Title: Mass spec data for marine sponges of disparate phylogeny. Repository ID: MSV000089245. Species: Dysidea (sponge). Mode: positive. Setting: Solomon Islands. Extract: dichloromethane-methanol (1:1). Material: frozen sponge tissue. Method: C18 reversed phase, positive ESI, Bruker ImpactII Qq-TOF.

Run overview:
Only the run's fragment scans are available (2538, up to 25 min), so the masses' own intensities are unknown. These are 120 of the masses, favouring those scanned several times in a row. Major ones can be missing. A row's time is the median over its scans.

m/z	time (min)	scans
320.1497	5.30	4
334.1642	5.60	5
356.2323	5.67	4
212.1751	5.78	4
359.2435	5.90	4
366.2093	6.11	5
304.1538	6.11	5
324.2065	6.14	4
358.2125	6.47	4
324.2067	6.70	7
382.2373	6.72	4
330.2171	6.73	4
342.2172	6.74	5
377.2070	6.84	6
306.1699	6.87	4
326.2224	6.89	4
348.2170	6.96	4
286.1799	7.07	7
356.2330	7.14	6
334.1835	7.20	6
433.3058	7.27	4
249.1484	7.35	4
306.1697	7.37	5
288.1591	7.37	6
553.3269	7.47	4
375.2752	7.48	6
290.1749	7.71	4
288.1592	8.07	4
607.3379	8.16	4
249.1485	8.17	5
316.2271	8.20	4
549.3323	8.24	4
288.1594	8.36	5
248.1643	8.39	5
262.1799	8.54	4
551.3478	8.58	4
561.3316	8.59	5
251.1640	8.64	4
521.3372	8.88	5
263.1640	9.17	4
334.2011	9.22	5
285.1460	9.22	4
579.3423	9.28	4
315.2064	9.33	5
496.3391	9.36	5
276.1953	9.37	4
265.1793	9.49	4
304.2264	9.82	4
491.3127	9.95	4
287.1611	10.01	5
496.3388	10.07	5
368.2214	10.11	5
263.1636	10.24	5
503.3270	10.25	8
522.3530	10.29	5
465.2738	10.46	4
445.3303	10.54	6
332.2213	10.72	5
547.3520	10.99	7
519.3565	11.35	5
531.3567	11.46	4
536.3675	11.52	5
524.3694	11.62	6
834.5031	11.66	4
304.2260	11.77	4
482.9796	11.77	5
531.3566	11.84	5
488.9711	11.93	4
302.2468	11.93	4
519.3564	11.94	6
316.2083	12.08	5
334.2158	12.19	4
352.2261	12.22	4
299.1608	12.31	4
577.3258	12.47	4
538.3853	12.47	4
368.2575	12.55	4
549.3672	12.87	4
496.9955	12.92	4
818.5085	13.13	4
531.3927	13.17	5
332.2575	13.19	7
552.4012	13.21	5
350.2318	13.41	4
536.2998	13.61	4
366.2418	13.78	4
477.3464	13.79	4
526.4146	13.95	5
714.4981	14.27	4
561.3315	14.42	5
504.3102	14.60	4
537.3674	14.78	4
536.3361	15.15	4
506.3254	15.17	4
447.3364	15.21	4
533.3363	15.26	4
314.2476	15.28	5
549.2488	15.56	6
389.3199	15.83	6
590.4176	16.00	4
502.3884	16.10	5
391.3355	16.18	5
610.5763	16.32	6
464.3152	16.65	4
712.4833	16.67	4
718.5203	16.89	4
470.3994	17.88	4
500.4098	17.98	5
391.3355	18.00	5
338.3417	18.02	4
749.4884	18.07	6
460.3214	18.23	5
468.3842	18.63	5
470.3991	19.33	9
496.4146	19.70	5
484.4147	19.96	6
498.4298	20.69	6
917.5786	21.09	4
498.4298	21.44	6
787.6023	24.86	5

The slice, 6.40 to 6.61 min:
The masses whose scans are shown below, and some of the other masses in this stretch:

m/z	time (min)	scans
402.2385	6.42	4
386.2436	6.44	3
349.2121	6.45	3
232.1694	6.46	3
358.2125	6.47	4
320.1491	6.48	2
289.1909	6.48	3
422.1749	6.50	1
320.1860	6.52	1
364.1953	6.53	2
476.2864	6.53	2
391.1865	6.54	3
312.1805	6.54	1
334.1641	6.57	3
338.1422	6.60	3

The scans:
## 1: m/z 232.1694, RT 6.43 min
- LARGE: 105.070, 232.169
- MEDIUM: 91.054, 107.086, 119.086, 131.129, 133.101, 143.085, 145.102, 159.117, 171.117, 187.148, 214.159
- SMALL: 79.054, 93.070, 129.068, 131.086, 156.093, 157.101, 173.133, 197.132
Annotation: Ion formula C15H22NO+; adduct and structure open.
Peak formulas, by exact mass: 232.169 precursor; 214.159 C15H20N+; 197.132 C15H17+; 187.148 C14H19+; 173.133 C13H17+; 171.117 C13H15+; 159.117 C12H15+; 157.101 C12H13+; 156.093 C12H12+•; 145.102 C11H13+; 143.085 C11H11+; 133.101 C10H13+; 131.086 C10H11+; 119.086 C9H11+; 107.086 C8H11+; 105.070 C8H9+; 93.070 C7H9+; 91.054 C7H7+; 79.054 C6H7+

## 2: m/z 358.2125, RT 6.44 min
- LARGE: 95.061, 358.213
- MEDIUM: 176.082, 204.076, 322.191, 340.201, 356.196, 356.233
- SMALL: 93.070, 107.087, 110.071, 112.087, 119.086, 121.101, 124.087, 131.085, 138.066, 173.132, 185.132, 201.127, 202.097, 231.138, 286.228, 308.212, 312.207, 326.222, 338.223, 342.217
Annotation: Best ion formula, uncertain: C20H28N3O3+.
Peak formulas, by exact mass: 358.213 precursor; 340.201 C20H26N3O2+; 322.191 C20H24N3O+; 312.207 C19H26N3O+; 286.228 C18H28N3+; 231.138 C15H19O2+; 204.076 C10H10N3O2+; 202.097 C11H12N3O+; 201.127 C14H17O+; 185.132 C14H17+; 176.082 C9H10N3O+; 173.132 C13H17+; 138.066 C6H8N3O+; 131.085 C10H11+; 124.087 C6H10N3+; 119.086 C9H11+; 112.087 C5H10N3+; 110.071 C5H8N3+; 95.061 C5H7N2+; 93.070 C7H9+

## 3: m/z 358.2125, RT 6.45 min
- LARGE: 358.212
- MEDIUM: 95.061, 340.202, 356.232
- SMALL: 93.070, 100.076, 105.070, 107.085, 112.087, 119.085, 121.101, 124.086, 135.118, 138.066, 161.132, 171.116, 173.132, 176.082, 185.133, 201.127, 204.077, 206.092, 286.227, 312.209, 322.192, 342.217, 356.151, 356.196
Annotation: Best ion formula, uncertain: C20H28N3O3+.
Peak formulas, by exact mass: 358.212 precursor; 340.202 C20H26N3O2+; 322.192 C20H24N3O+; 286.227 C18H28N3+; 206.092 C10H12N3O2+; 204.077 C10H10N3O2+; 201.127 C14H17O+; 185.133 C14H17+; 176.082 C9H10N3O+; 173.132 C13H17+; 171.116 C13H15+; 161.132 C12H17+; 138.066 C6H8N3O+; 124.086 C6H10N3+; 119.085 C9H11+; 112.087 C5H10N3+; 107.085 C8H11+; 105.070 C8H9+; 100.076 C5H10NO+; 95.061 C5H7N2+; 93.070 C7H9+

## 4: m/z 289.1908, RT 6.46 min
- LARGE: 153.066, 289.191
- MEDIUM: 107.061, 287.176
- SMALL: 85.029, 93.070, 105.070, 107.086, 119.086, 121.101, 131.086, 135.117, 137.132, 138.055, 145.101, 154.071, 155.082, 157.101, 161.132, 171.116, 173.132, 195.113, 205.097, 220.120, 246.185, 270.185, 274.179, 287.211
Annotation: Ion C17H25N2O2+, likely [M+H]+ of C17H24N2O2; structure open.
Candidates for C17H24N2O2 [M+H]+, with the chance of each: 0.35 CC1(C)C2CCC1(C)C(OC(=O)Cn1ccccc1=N)C2; 0.65 not listed
Peak formulas, by exact mass: 289.191 precursor; 246.185 C16H24NO+; 205.097 C11H13N2O2+; 195.113 C10H15N2O2+; 173.132 C13H17+; 171.116 C13H15+; 161.132 C12H17+; 157.101 C12H13+; 155.082 C7H11N2O2+; 153.066 C7H9N2O2+; 145.101 C11H13+; 138.055 C7H8NO2+; 137.132 C10H17+; 131.086 C10H11+; 119.086 C9H11+; 107.086 C8H11+; 107.061 C6H7N2+; 105.070 C8H9+; 93.070 C7H9+; 85.029 C4H5O2+

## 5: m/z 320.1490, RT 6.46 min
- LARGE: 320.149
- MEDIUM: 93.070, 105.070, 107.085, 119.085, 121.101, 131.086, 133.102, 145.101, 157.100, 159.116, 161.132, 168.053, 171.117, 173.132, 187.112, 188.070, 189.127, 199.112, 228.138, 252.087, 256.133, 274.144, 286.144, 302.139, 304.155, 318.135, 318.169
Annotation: Best ion formula, uncertain: C17H22NO5+.
Peak formulas, by exact mass: 320.149 precursor; 302.139 C17H20NO4+; 274.144 C16H20NO3+; 256.133 C16H18NO2+; 252.087 C12H14NO5+; 228.138 C15H18NO+; 199.112 C14H15O+; 189.127 C13H17O+; 188.070 C11H10NO2+; 187.112 C13H15O+; 173.132 C13H17+; 171.117 C13H15+; 161.132 C12H17+; 159.116 C12H15+; 157.100 C12H13+; 145.101 C11H13+; 133.102 C10H13+; 131.086 C10H11+; 119.085 C9H11+; 107.085 C8H11+; 105.070 C8H9+; 93.070 C7H9+

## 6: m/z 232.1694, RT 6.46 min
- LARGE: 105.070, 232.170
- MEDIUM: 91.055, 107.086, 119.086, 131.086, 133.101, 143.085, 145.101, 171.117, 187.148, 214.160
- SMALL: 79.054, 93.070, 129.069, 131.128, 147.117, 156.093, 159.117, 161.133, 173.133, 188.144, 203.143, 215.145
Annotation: Ion formula C15H22NO+; adduct and structure open.
Peak formulas, by exact mass: 232.170 precursor; 203.143 C14H19O+; 187.148 C14H19+; 173.133 C13H17+; 171.117 C13H15+; 161.133 C12H17+; 159.117 C12H15+; 156.093 C12H12+•; 147.117 C11H15+; 145.101 C11H13+; 143.085 C11H11+; 133.101 C10H13+; 131.086 C10H11+; 129.069 C10H9+; 119.086 C9H11+; 107.086 C8H11+; 105.070 C8H9+; 93.070 C7H9+; 91.055 C7H7+; 79.054 C6H7+

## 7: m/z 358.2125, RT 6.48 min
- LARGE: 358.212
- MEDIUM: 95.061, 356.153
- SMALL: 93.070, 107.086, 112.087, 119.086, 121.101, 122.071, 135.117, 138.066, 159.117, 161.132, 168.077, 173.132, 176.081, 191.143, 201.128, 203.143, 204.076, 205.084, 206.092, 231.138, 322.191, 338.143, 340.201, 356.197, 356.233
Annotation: Ion C20H28N3O3+, likely [M+H]+ of C20H27N3O3; structure open.
Peak formulas, by exact mass: 358.212 precursor; 340.201 C20H26N3O2+; 322.191 C20H24N3O+; 231.138 C15H19O2+; 206.092 C10H12N3O2+; 205.084 C10H11N3O2+•; 204.076 C10H10N3O2+; 203.143 C14H19O+; 201.128 C14H17O+; 191.143 C13H19O+; 176.081 C9H10N3O+; 173.132 C13H17+; 168.077 C7H10N3O2+; 161.132 C12H17+; 159.117 C12H15+; 138.066 C6H8N3O+; 122.071 C6H8N3+; 119.086 C9H11+; 112.087 C5H10N3+; 107.086 C8H11+; 95.061 C5H7N2+; 93.070 C7H9+

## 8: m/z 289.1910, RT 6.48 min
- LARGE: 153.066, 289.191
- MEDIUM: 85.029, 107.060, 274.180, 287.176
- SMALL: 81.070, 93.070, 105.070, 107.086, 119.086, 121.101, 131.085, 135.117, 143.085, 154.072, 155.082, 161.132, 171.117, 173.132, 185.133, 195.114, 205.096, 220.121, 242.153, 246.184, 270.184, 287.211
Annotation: Ion C17H25N2O2+, likely [M+H]+ of C17H24N2O2; structure open.
Candidates for C17H24N2O2 [M+H]+, with the chance of each: 0.35 CC1(C)C2CCC1(C)C(OC(=O)Cn1ccccc1=N)C2; 0.65 not listed
Peak formulas, by exact mass: 289.191 precursor; 246.184 C16H24NO+; 242.153 C16H20NO+; 205.096 C11H13N2O2+; 185.133 C14H17+; 173.132 C13H17+; 171.117 C13H15+; 161.132 C12H17+; 155.082 C7H11N2O2+; 153.066 C7H9N2O2+; 143.085 C11H11+; 131.085 C10H11+; 119.086 C9H11+; 107.086 C8H11+; 107.060 C6H7N2+; 105.070 C8H9+; 93.070 C7H9+; 85.029 C4H5O2+; 81.070 C6H9+

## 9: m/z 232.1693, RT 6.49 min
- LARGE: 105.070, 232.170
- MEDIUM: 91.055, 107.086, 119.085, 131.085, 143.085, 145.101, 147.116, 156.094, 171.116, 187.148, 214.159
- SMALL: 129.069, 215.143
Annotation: Ion formula C15H22NO+; adduct and structure open.
Peak formulas, by exact mass: 232.170 precursor; 215.143 C15H19O+; 214.159 C15H20N+; 187.148 C14H19+; 171.116 C13H15+; 156.094 C12H12+•; 145.101 C11H13+; 143.085 C11H11+; 131.085 C10H11+; 129.069 C10H9+; 119.085 C9H11+; 107.086 C8H11+; 105.070 C8H9+; 91.055 C7H7+

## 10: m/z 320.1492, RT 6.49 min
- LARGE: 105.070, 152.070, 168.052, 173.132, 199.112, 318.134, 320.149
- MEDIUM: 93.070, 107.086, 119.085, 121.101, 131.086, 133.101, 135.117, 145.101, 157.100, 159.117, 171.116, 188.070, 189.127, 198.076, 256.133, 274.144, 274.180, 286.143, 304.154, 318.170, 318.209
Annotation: Ion C17H22NO5+, likely [M+H]+ of C17H21NO5; structure open.
Peak formulas, by exact mass: 320.149 precursor; 274.144 C16H20NO3+; 256.133 C16H18NO2+; 199.112 C14H15O+; 198.076 C9H12NO4+; 189.127 C13H17O+; 188.070 C11H10NO2+; 173.132 C13H17+; 171.116 C13H15+; 159.117 C12H15+; 157.100 C12H13+; 152.070 C8H10NO2+; 145.101 C11H13+; 133.101 C10H13+; 131.086 C10H11+; 119.085 C9H11+; 107.086 C8H11+; 105.070 C8H9+; 93.070 C7H9+

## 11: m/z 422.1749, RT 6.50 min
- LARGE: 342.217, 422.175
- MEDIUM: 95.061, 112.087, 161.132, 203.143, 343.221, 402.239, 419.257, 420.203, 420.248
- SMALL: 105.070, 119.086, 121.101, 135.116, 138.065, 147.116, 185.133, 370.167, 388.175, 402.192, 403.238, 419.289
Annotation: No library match. Formula: undetermined. Losses from the precursor: SO3 to 342.217. Fragments with one fitting formula: 161.132 C12H17+, 95.061 C5H7N2+.

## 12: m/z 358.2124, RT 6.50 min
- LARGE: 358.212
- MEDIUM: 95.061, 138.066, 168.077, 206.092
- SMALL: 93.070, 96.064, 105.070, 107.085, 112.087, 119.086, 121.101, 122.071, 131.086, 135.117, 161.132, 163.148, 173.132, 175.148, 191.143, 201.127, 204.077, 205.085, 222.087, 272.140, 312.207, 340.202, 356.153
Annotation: Ion C20H28N3O3+, likely [M+H]+ of C20H27N3O3; structure open.
Peak formulas, by exact mass: 358.212 precursor; 340.202 C20H26N3O2+; 312.207 C19H26N3O+; 272.140 C15H18N3O2+; 222.087 C10H12N3O3+; 206.092 C10H12N3O2+; 204.077 C10H10N3O2+; 201.127 C14H17O+; 191.143 C13H19O+; 175.148 C13H19+; 173.132 C13H17+; 168.077 C7H10N3O2+; 163.148 C12H19+; 161.132 C12H17+; 138.066 C6H8N3O+; 131.086 C10H11+; 122.071 C6H8N3+; 119.086 C9H11+; 112.087 C5H10N3+; 107.085 C8H11+; 105.070 C8H9+; 95.061 C5H7N2+; 93.070 C7H9+

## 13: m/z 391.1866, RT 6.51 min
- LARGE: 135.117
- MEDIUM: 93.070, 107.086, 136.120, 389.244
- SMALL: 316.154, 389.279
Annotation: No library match. Tentative formulas, best first: C20H27N2O6+ 0.11. Fragments with one fitting formula: 107.086 C8H11+, 93.070 C7H9+.

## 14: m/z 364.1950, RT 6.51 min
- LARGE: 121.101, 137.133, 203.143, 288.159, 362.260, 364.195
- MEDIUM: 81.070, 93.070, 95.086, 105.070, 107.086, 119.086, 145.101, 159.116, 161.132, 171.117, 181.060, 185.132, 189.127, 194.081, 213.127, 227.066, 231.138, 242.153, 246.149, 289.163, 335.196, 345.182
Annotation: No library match. Tentative formulas, best first: C20H30NO3S+ 0.16. Fragments with one fitting formula: 171.117 C13H15+, 161.132 C12H17+, 159.116 C12H15+, 145.101 C11H13+, 137.133 C10H17+, 119.086 C9H11+, 107.086 C8H11+, 105.070 C8H9+, 95.086 C7H11+, 93.070 C7H9+, 81.070 C6H9+.

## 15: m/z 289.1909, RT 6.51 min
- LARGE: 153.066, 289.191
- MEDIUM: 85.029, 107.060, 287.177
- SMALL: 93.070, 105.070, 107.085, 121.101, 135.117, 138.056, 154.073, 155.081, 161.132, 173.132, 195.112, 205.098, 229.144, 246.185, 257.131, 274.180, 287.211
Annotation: Ion C17H25N2O2+, likely [M+H]+ of C17H24N2O2; structure open.
Candidates for C17H24N2O2 [M+H]+, with the chance of each: 0.35 CC1(C)C2CCC1(C)C(OC(=O)Cn1ccccc1=N)C2; 0.65 not listed
Peak formulas, by exact mass: 289.191 precursor; 246.185 C16H24NO+; 205.098 C11H13N2O2+; 195.112 C10H15N2O2+; 173.132 C13H17+; 161.132 C12H17+; 155.081 C7H11N2O2+; 154.073 C7H10N2O2+•; 153.066 C7H9N2O2+; 107.085 C8H11+; 107.060 C6H7N2+; 105.070 C8H9+; 93.070 C7H9+; 85.029 C4H5O2+

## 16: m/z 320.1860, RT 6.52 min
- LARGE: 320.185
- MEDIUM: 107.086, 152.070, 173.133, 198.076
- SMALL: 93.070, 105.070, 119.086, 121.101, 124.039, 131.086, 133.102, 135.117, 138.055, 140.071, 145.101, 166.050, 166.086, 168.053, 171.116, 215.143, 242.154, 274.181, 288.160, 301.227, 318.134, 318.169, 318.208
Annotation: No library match. Tentative formulas, best first: C18H26NO4+ 0.82. Under C18H26NO4+: assigned product ions: 288.160 C17H22NO3+, 274.181 C17H24NO2+, 242.154 C16H20NO+, 215.143 C15H19O+, 198.076 C9H12NO4+, 173.133 C13H17+, 171.116 C13H15+, 166.086 C9H12NO2+, 166.050 C8H8NO3+, 152.070 C8H10NO2+, 145.101 C11H13+, 140.071 C7H10NO2+, 138.055 C7H8NO2+, 133.102 C10H13+, 131.086 C10H11+, 124.039 C6H6NO2+, 119.086 C9H11+, 107.086 C8H11+, 105.070 C8H9+, 93.070 C7H9+. Losses from the precursor: CH4O to 288.160, CH2O2 to 274.181.

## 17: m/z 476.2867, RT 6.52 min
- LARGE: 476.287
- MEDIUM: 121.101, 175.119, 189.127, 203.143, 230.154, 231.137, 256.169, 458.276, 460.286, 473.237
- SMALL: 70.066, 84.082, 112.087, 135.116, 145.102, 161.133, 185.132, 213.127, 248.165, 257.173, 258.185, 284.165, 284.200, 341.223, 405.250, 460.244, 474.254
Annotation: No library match. Tentative formulas, best first: C24H38N5O5+ 0.14. Losses from the precursor: H2O to 458.276. Fragments with one fitting formula: 161.133 C12H17+, 145.102 C11H13+, 112.087 C5H10N3+, 70.066 C4H8N+.

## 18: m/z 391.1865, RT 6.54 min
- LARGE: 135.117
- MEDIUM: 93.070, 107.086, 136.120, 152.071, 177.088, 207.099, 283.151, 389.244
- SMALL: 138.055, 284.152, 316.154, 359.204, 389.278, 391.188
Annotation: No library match. Formula: undetermined. Fragments with one fitting formula: 152.071 C8H10NO2+, 107.086 C8H11+, 93.070 C7H9+.

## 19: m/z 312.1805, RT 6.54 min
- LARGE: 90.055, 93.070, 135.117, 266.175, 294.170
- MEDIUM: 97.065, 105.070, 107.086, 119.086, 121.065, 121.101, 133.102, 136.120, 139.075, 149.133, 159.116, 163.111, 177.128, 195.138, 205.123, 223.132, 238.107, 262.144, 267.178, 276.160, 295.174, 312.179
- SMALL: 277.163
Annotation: Ion C16H26NO5+, likely [M+H]+ of C16H25NO5; structure open.
Peak formulas, by exact mass: 312.179 precursor; 294.170 C16H24NO4+; 276.160 C16H22NO3+; 266.175 C15H24NO3+; 262.144 C15H20NO3+; 238.107 C12H16NO4+; 223.132 C13H19O3+; 205.123 C13H17O2+; 195.138 C12H19O2+; 177.128 C12H17O+; 163.111 C11H15O+; 159.116 C12H15+; 149.133 C11H17+; 139.075 C8H11O2+; 133.102 C10H13+; 121.065 C8H9O+; 119.086 C9H11+; 107.086 C8H11+; 105.070 C8H9+; 97.065 C6H9O+; 93.070 C7H9+; 90.055 C3H8NO2+

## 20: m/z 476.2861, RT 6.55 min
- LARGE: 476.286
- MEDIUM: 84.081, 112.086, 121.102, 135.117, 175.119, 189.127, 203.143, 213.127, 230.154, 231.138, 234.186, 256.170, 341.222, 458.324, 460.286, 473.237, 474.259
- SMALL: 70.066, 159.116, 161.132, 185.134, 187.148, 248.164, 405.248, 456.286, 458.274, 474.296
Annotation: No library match. Tentative formulas, best first: C24H38N5O5+ 0.08. Losses from the precursor: H2O to 458.274. Fragments with one fitting formula: 161.132 C12H17+, 159.116 C12H15+, 112.086 C5H10N3+, 84.081 C5H10N+, 70.066 C4H8N+.

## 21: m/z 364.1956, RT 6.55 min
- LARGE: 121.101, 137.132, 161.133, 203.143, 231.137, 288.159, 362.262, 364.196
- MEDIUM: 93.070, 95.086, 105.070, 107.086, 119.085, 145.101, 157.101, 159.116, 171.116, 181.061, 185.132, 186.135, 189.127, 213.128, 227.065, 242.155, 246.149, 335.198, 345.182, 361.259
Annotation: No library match. Formula: undetermined. Fragments with one fitting formula: 161.133 C12H17+, 159.116 C12H15+, 157.101 C12H13+, 145.101 C11H13+, 137.132 C10H17+, 119.085 C9H11+, 107.086 C8H11+, 105.070 C8H9+, 95.086 C7H11+, 93.070 C7H9+.

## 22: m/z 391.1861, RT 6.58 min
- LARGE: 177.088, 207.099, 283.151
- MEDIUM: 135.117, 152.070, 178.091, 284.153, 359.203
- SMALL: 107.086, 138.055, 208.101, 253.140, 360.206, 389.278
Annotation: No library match. Formula: undetermined. Fragments with one fitting formula: 152.070 C8H10NO2+.

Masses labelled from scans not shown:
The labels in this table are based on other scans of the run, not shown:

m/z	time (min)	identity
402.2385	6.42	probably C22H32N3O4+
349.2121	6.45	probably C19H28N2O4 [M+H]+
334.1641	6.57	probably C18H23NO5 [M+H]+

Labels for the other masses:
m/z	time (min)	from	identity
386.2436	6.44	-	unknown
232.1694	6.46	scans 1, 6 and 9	C15H22NO+
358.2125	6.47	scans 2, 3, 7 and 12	probably C20H27N3O3 [M+H]+
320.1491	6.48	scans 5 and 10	probably C17H21NO5 [M+H]+
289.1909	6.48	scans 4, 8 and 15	probably C17H24N2O2 [M+H]+
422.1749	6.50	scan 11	unknown
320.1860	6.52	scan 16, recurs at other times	unknown (perhaps background, or a peak's tail)
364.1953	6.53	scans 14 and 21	unknown
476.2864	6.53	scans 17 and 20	unknown
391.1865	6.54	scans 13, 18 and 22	unknown
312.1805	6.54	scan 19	probably C16H25NO5 [M+H]+
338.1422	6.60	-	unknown